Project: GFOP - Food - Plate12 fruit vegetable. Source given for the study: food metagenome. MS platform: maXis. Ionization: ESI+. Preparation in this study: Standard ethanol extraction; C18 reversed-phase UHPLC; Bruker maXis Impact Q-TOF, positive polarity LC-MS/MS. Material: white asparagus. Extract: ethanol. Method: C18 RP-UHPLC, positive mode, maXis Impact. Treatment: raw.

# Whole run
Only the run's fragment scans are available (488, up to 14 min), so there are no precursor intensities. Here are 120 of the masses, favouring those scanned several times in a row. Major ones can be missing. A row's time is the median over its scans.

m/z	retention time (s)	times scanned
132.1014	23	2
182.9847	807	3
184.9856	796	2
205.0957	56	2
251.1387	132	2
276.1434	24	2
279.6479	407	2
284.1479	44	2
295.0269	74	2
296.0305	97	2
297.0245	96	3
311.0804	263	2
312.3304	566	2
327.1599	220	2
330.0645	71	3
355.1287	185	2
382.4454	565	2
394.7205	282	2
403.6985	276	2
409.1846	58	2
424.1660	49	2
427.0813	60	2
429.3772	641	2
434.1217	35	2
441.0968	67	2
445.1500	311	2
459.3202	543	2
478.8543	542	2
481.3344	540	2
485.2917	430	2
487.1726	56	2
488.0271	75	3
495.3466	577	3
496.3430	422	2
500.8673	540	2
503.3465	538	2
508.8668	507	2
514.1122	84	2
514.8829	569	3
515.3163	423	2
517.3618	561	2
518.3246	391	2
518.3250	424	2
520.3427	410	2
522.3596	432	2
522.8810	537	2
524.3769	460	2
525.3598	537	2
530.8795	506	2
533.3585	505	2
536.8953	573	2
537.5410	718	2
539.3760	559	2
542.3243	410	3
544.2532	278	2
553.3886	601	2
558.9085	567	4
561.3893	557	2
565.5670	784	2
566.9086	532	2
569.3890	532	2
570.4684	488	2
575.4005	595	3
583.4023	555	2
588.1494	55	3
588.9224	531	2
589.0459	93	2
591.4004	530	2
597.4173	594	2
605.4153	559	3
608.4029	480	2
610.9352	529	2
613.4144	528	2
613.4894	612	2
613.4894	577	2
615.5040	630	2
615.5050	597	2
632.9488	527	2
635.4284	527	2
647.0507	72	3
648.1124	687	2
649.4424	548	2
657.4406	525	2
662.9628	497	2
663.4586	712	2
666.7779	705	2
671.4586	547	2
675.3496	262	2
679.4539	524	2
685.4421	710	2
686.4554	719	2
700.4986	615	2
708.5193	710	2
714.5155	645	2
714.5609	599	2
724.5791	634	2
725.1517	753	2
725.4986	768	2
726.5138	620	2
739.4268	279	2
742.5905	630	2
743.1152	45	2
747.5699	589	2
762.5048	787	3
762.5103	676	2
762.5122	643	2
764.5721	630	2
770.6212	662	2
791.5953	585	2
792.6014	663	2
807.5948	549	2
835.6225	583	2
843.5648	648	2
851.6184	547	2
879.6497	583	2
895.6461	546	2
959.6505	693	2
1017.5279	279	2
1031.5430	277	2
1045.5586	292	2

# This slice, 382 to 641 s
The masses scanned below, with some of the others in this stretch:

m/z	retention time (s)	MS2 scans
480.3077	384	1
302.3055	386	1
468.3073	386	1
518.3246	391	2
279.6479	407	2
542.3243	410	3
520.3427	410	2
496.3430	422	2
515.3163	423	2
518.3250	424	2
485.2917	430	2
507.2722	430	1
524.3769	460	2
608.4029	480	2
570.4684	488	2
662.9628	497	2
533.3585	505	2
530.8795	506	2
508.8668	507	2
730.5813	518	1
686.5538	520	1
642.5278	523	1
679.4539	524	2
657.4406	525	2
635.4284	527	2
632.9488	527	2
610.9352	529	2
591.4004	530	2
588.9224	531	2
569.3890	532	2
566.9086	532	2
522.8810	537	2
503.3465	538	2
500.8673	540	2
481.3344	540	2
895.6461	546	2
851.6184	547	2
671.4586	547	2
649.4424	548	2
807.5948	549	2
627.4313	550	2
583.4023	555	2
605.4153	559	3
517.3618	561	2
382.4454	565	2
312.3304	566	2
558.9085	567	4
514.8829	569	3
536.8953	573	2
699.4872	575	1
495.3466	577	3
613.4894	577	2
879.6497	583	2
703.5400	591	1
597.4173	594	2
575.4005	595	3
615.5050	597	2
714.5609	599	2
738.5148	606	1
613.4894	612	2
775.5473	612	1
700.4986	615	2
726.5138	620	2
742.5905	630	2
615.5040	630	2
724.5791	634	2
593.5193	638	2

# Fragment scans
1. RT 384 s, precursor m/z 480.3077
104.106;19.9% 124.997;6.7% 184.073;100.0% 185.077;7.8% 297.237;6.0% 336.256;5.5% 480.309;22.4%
[M+H]+ of LPC 15:1, C23H46NO7P (rule-based lipid annotation).
Peak assignments: 104.106 C5H14NO+; 184.073 C5H15NO4P+; 480.309 C23H47NO7P+ (precursor)

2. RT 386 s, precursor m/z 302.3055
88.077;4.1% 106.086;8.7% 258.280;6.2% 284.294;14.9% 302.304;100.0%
Composition C18H40NO2+; not identified further.
Peak assignments: 258.280 C16H36NO+; 284.294 C18H38NO+; 302.304 C18H40NO2+ (precursor)

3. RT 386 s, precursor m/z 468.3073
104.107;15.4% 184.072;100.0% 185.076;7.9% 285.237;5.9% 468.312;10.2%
Composition C22H47NO7P+; not identified further. Class: Glycerophospholipids.
Peak assignments: 104.107 C5H14NO+; 184.072 C5H15NO4P+; 468.312 C22H47NO7P+ (precursor)

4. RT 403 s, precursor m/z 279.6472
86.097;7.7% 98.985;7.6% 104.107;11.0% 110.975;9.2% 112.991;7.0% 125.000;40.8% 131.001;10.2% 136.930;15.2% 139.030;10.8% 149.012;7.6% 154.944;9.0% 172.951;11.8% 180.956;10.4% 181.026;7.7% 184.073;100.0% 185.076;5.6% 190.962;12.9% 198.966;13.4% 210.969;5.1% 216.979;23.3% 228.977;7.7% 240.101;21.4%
No annotation.

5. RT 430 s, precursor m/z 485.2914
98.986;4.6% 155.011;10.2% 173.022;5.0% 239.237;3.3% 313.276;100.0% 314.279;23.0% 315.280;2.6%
C22H45O9P, seen as [M+H]+: LPG 16:0. The spectrum gives chain length, not branching or attachment site. Class: lysophosphatidylglycerol.
Peak assignments: 239.237 C16H31O+; 313.276 C19H37O3+

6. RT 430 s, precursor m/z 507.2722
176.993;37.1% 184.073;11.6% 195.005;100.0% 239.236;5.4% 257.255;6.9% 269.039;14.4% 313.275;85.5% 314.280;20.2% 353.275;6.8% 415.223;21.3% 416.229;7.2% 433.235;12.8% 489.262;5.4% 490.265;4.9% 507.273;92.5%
Elutes with scan 5, and the two masses fit one molecule, C22H45O9P, as [M+H]+ there and [M+Na]+ here. Probably LPG 16:0, C22H45O9P, as [M+Na]+.
Peak assignments: 239.236 C16H31O+; 313.275 C19H37O3+; 489.262 C22H43NaO8P+; 507.273 C22H45NaO9P+ (precursor)

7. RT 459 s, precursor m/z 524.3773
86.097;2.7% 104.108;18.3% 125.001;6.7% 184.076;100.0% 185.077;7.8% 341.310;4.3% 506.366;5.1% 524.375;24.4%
Composition C26H55NO7P+; not identified further. Class: Glycerophospholipids. A better scan would help confirm this.
Peak assignments: 104.108 C5H14NO+; 125.001 C2H6O4P+; 184.076 C12H10NO+; 524.375 C26H55NO7P+ (precursor)

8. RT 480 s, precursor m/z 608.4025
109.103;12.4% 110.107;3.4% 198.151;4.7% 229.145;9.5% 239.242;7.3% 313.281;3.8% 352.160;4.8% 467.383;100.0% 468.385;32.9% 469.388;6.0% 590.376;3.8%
Losses from the precursor: C2H8NO4P to 467.383. Low-mass fragments fit 109.103 C8H13+.

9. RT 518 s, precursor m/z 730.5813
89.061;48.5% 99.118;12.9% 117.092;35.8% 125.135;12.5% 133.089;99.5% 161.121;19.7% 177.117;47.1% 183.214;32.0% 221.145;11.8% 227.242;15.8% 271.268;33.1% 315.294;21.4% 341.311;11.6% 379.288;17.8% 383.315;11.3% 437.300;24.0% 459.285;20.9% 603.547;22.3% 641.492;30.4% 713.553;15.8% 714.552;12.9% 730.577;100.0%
Losses from the precursor: NH3 to 713.553. Low-mass fragments fit 99.118 C7H15+, 89.061 C4H9O2+. Commonly read as 89.061 (polyethylene glycol unit), though other structures fit.

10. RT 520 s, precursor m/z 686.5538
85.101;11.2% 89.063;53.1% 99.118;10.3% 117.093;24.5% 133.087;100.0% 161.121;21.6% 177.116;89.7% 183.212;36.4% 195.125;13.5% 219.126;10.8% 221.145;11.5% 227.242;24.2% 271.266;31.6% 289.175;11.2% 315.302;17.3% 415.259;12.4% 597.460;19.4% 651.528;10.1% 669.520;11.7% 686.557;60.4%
Losses from the precursor: NH3 to 669.520. Low-mass fragments fit 99.118 C7H15+, 85.101 C6H13+.

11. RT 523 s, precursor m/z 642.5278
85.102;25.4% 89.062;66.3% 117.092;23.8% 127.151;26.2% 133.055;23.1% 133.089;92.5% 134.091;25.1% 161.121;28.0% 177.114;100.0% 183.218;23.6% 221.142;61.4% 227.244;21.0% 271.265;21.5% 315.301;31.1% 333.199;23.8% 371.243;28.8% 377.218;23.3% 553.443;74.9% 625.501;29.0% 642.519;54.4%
Losses from the precursor: NH3 to 625.501. Low-mass fragments fit 117.092 C6H13O2+, 85.102 C6H13+.

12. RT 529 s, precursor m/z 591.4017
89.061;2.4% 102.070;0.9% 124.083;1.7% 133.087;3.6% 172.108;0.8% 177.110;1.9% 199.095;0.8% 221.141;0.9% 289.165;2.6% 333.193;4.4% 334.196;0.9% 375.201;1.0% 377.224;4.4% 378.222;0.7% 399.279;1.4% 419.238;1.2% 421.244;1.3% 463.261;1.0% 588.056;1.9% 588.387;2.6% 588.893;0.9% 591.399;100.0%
Low-mass fragments fit 89.061 C4H9O2+. Commonly read as 89.061 (polyethylene glycol unit), though other structures fit.

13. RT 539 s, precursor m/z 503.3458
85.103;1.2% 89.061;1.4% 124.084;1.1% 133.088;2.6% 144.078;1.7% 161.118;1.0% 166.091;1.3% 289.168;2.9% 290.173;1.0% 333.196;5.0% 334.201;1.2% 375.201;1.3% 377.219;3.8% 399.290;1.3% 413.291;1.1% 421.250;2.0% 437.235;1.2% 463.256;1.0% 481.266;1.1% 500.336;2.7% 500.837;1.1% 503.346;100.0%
Low-mass fragments fit 89.061 C4H9O2+, 85.103 C6H13+. Commonly read as 89.061 (polyethylene glycol unit), though other structures fit.

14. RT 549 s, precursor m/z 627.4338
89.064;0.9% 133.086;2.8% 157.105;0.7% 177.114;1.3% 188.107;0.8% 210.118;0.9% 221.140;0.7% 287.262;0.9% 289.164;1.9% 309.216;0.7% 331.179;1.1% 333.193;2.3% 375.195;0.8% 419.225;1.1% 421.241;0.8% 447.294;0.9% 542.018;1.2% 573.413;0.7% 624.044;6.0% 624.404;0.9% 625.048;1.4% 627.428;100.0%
No confident match or formula.

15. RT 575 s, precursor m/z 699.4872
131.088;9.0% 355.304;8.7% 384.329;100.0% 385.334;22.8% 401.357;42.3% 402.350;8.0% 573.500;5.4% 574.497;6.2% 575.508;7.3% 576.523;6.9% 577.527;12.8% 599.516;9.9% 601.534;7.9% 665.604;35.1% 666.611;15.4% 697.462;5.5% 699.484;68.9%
Best ion formula, uncertain: C39H70O8P+. The selected precursor is its M+2 isotope peak.

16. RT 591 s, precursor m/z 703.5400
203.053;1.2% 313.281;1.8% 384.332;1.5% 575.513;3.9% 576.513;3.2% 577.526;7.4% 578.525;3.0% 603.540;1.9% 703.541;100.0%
Formula candidates: C38H76N2O7P+, score 0.11.

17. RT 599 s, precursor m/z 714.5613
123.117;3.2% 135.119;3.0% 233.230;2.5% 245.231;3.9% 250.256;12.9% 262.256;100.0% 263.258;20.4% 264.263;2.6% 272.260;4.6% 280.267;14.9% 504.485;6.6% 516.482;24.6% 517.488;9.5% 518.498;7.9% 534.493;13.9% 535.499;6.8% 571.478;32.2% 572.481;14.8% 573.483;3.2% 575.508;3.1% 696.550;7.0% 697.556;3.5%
Best ion formula, uncertain: C40H76NO9+. A better scan would help confirm this. Much of the strong signal is not assigned to this ion.

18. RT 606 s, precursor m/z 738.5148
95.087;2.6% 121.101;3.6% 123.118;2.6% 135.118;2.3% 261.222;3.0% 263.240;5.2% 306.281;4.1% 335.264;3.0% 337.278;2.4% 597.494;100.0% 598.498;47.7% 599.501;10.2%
Composition C41H73NO8P+; not identified further.

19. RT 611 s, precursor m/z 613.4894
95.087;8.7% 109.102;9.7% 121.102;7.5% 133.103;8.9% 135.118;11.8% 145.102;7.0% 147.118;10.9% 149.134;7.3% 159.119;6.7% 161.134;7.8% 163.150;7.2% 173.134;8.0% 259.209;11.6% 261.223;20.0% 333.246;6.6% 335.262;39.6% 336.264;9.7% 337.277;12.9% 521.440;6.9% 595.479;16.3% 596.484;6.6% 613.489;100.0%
Composition C39H65O5+; not identified further. Class: Glycerolipids.
Peak assignments: 95.087 C7H11+; 109.102 C8H13+; 121.102 C9H13+; 135.118 C10H15+; 145.102 C11H13+; 147.118 C11H15+; 161.134 C12H17+; 173.134 C13H17+; 261.223 C18H29O+; 337.277 C21H37O3+; 521.440 C36H57O2+

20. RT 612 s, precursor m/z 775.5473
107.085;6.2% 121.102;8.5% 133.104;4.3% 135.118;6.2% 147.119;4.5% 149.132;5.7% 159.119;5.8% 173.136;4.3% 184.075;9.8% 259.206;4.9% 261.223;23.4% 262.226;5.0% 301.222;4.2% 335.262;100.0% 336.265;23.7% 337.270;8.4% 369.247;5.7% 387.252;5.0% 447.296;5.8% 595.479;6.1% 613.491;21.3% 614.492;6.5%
Losses from the precursor: C6H10O5 to 613.491. Low-mass fragments fit 135.118 C10H15+, 121.102 C9H13+.

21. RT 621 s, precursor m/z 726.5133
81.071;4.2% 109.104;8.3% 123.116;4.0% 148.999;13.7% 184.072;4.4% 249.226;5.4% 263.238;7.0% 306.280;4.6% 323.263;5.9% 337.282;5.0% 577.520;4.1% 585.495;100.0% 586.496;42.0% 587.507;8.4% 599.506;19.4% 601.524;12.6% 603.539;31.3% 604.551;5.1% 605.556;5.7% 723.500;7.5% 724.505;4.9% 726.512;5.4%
Composition C40H73NO8P+; not identified further. A better scan would help confirm this.

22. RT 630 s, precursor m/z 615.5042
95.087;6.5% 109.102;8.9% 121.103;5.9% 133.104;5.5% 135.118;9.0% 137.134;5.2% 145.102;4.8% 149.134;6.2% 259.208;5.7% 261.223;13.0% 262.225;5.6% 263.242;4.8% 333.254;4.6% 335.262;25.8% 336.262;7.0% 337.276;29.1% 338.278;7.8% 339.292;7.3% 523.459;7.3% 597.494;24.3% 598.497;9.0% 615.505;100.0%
Losses from the precursor: H2O to 597.494. Low-mass fragments fit 149.134 C11H17+, 137.134 C10H17+, 135.118 C10H15+, 121.103 C9H13+, 109.102 C8H13+, 95.087 C7H11+. Formula candidates: C33H67N4O6+, score 0.10.

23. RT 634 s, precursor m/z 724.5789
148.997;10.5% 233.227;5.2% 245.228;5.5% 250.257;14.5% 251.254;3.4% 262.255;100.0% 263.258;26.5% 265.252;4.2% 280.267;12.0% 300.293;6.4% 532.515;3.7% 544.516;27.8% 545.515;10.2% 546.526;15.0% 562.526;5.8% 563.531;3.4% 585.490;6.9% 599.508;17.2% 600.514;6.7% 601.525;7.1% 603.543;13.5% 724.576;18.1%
Tentatively the lipid HexCer 36:3;O2 (C42H77NO8, [M+H]+).
Peak assignments: 233.227 C17H29+; 245.228 C18H29+; 262.255 C18H32N+; 265.252 C18H33O+; 545.515 C33H69O5+; 546.526 C36H68NO2+; 599.508 C39H67O4+; 724.576 C42H78NO8+ (precursor)

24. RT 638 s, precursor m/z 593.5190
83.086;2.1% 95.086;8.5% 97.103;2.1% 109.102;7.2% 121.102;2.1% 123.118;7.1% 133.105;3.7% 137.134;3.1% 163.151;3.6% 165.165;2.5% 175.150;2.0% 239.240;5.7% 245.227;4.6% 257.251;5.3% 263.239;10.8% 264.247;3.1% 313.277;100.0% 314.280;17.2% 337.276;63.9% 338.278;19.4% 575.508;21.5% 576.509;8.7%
Best ion formula, uncertain: C37H69O5+.
Peak assignments: 95.086 C7H11+; 109.102 C8H13+; 123.118 C9H15+; 245.227 C18H29+; 263.239 C18H31O+; 313.277 C19H37O3+; 337.276 C21H37O3+; 575.508 C37H67O4+

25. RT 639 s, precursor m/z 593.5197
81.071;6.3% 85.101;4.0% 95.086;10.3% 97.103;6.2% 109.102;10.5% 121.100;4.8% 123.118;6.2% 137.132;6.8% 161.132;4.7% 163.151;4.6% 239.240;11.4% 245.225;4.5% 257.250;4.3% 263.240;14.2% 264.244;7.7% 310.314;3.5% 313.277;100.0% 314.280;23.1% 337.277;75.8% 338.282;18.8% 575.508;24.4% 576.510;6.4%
Best ion formula, uncertain: C37H69O5+.
Peak assignments: 81.071 C6H9+; 95.086 C7H11+; 97.103 C7H13+; 109.102 C8H13+; 121.100 C9H13+; 123.118 C9H15+; 137.132 C10H17+; 161.132 C12H17+; 245.225 C18H29+; 257.250 C16H33O2+; 313.277 C19H37O3+; 575.508 C37H67O4+

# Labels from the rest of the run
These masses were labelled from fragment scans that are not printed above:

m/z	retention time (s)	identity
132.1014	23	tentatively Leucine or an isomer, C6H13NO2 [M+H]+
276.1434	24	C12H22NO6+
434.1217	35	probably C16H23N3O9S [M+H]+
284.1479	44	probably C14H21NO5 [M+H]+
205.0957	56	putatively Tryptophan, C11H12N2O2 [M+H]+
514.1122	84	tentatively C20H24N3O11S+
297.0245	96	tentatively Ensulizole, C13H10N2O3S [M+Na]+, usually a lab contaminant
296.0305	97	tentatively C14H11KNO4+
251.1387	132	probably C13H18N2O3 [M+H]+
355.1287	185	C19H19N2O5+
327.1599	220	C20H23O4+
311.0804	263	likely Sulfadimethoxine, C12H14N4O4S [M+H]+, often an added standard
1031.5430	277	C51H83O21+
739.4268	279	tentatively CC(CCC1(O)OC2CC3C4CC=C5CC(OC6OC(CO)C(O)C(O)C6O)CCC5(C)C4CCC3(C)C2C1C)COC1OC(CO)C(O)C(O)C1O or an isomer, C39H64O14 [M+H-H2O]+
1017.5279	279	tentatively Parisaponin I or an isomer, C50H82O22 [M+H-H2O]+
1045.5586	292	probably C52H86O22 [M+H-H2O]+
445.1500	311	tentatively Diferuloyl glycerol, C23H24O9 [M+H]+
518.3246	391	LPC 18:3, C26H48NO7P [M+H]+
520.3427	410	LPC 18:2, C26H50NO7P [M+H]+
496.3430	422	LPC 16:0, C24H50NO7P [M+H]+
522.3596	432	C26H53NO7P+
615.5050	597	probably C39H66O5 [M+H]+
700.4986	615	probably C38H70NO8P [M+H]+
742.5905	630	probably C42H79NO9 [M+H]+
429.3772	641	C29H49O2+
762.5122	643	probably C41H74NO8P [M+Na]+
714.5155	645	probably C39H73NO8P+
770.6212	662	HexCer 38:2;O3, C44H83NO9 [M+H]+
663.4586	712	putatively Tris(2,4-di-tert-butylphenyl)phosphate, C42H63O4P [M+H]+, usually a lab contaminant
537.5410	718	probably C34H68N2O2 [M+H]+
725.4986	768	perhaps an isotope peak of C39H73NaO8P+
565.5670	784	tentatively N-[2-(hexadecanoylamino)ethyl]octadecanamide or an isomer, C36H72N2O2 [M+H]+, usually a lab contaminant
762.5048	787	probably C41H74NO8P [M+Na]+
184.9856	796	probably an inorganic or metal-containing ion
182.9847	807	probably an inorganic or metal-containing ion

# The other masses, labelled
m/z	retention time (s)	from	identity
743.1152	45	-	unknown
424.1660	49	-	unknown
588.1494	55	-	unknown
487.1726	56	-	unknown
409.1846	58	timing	probably [2M+H]+ of the molecule that gives 205.0957 (putatively Tryptophan)
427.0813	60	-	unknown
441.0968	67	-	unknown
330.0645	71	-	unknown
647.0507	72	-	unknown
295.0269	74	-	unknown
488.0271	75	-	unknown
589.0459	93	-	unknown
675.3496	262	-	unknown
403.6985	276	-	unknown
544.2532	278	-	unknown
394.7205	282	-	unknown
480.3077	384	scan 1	LPC 15:1, C23H46NO7P [M+H]+
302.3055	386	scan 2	C18H40NO2+
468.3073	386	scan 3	C22H47NO7P+
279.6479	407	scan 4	unknown
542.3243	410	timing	probably [M+Na]+ of the molecule that gives 520.3427 (LPC 18:2)
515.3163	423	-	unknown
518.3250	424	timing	probably [M+Na]+ of the molecule that gives 496.3430 (LPC 16:0)
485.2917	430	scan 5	putatively LPG 16:0, C22H45O9P [M+H]+
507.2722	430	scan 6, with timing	probably [M+Na]+ of the molecule that gives 485.2917 (putatively LPG 16:0)
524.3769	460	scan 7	probably C26H55NO7P+
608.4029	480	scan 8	unknown
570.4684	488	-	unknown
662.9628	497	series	likely a PEG-type polymer or detergent, in a series 44.026 Da apart in neutral mass
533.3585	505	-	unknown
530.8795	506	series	likely a PEG-type polymer or detergent, in a series 44.026 Da apart in neutral mass
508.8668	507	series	likely a PEG-type polymer or detergent, in a series 44.026 Da apart in neutral mass
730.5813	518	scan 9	unknown
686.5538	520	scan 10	unknown
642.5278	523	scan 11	unknown
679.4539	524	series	likely a PEG-type polymer or detergent, in a series 44.026 Da apart in neutral mass
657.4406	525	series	likely a PEG-type polymer or detergent, in a series 44.026 Da apart in neutral mass
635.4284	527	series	likely a PEG-type polymer or detergent, in a series 44.026 Da apart in neutral mass
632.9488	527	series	likely a PEG-type polymer or detergent, in a series 44.026 Da apart in neutral mass
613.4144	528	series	likely a PEG-type polymer or detergent, in a series 44.026 Da apart in neutral mass
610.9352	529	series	likely a PEG-type polymer or detergent, in a series 44.026 Da apart in neutral mass
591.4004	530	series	likely a PEG-type polymer or detergent, in a series 44.026 Da apart in neutral mass
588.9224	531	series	likely a PEG-type polymer or detergent, in a series 44.026 Da apart in neutral mass
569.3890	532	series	likely a PEG-type polymer or detergent, in a series 44.026 Da apart in neutral mass
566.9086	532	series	likely a PEG-type polymer or detergent, in a series 44.026 Da apart in neutral mass
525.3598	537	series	likely a PEG-type polymer or detergent, in a series 44.026 Da apart in neutral mass
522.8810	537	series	likely a PEG-type polymer or detergent, in a series 44.026 Da apart in neutral mass
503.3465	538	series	likely a PEG-type polymer or detergent, in a series 44.026 Da apart in neutral mass
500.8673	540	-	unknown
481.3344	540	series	likely a PEG-type polymer or detergent, in a series 44.026 Da apart in neutral mass
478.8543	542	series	likely a PEG-type polymer or detergent, in a series 44.026 Da apart in neutral mass
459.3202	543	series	likely a PEG-type polymer or detergent, in a series 44.026 Da apart in neutral mass
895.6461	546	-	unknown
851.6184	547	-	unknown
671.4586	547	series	likely a PEG-type polymer or detergent, in a series 44.026 Da apart in neutral mass
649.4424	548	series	likely a PEG-type polymer or detergent, in a series 44.026 Da apart in neutral mass
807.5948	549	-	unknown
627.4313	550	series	likely a PEG-type polymer or detergent, in a series 44.026 Da apart in neutral mass
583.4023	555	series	likely a PEG-type polymer or detergent, in a series 44.026 Da apart in neutral mass
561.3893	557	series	likely a PEG-type polymer or detergent, in a series 44.026 Da apart in neutral mass
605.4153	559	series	likely a PEG-type polymer or detergent, in a series 44.026 Da apart in neutral mass
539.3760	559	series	likely a PEG-type polymer or detergent, in a series 44.026 Da apart in neutral mass
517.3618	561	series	likely a PEG-type polymer or detergent, in a series 44.026 Da apart in neutral mass
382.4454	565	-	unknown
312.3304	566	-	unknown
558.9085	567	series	likely a PEG-type polymer or detergent, in a series 44.026 Da apart in neutral mass
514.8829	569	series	likely a PEG-type polymer or detergent, in a series 44.026 Da apart in neutral mass
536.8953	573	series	likely a PEG-type polymer or detergent, in a series 44.026 Da apart in neutral mass
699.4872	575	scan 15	perhaps an isotope peak of C39H70O8P+
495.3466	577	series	likely a PEG-type polymer or detergent, in a series 44.026 Da apart in neutral mass
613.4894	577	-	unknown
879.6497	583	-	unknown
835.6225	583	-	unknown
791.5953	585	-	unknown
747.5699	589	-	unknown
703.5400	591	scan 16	unknown
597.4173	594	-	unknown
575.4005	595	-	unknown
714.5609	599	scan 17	tentatively C40H76NO9+ (the spectrum may be mixed)
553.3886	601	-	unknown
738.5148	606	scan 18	probably C41H73NO8P+
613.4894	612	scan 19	C39H65O5+
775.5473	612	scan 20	unknown
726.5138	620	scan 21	probably C40H73NO8P+
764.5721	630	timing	probably [M+Na]+ of the molecule that gives 742.5905 (C42H79NO9)
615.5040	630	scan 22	unknown
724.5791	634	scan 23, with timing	tentatively HexCer 36:3;O2, C42H77NO8 [M+H]+, though it may just be [M+H-H2O]+ of the molecule that gives 742.5905 (C42H79NO9)
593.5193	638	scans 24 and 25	tentatively C37H69O5+
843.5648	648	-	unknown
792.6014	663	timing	probably [M+Na]+ of the molecule that gives 770.6212 (HexCer 38:2;O3)
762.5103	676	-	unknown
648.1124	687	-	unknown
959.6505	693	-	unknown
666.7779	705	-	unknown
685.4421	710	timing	probably [M+Na]+ of the molecule that gives 663.4586 (putatively Tris(2,4-di-tert-butylphenyl)phosphate), usually a lab contaminant
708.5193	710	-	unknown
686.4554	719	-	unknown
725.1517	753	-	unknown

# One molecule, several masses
- At 56 s, 2 masses probably come from one molecule, putatively Tryptophan (C11H12N2O2): 205.0957 [M+H]+ and 409.1846 [2M+H]+.
- At 410 s, 2 masses probably come from one molecule, LPC 18:2 (C26H50NO7P): 520.3427 [M+H]+ and 542.3243 [M+Na]+.
- At 422 s, 2 masses probably come from one molecule, LPC 16:0 (C24H50NO7P): 496.3430 [M+H]+ and 518.3250 [M+Na]+.
- At 430 s, 2 masses probably come from one molecule, putatively LPG 16:0 (C22H45O9P): 485.2917 [M+H]+ and 507.2722 [M+Na]+.
- At 630 s, 2 masses probably come from one molecule, C42H79NO9: 742.5905 [M+H]+ and 764.5721 [M+Na]+.
- At 662 s, 2 masses probably come from one molecule, HexCer 38:2;O3 (C44H83NO9): 770.6212 [M+H]+ and 792.6014 [M+Na]+.
- At 712 s, 2 masses probably come from one molecule, putatively Tris(2,4-di-tert-butylphenyl)phosphate (C42H63O4P), usually a lab contaminant: 663.4586 [M+H]+ and 685.4421 [M+Na]+.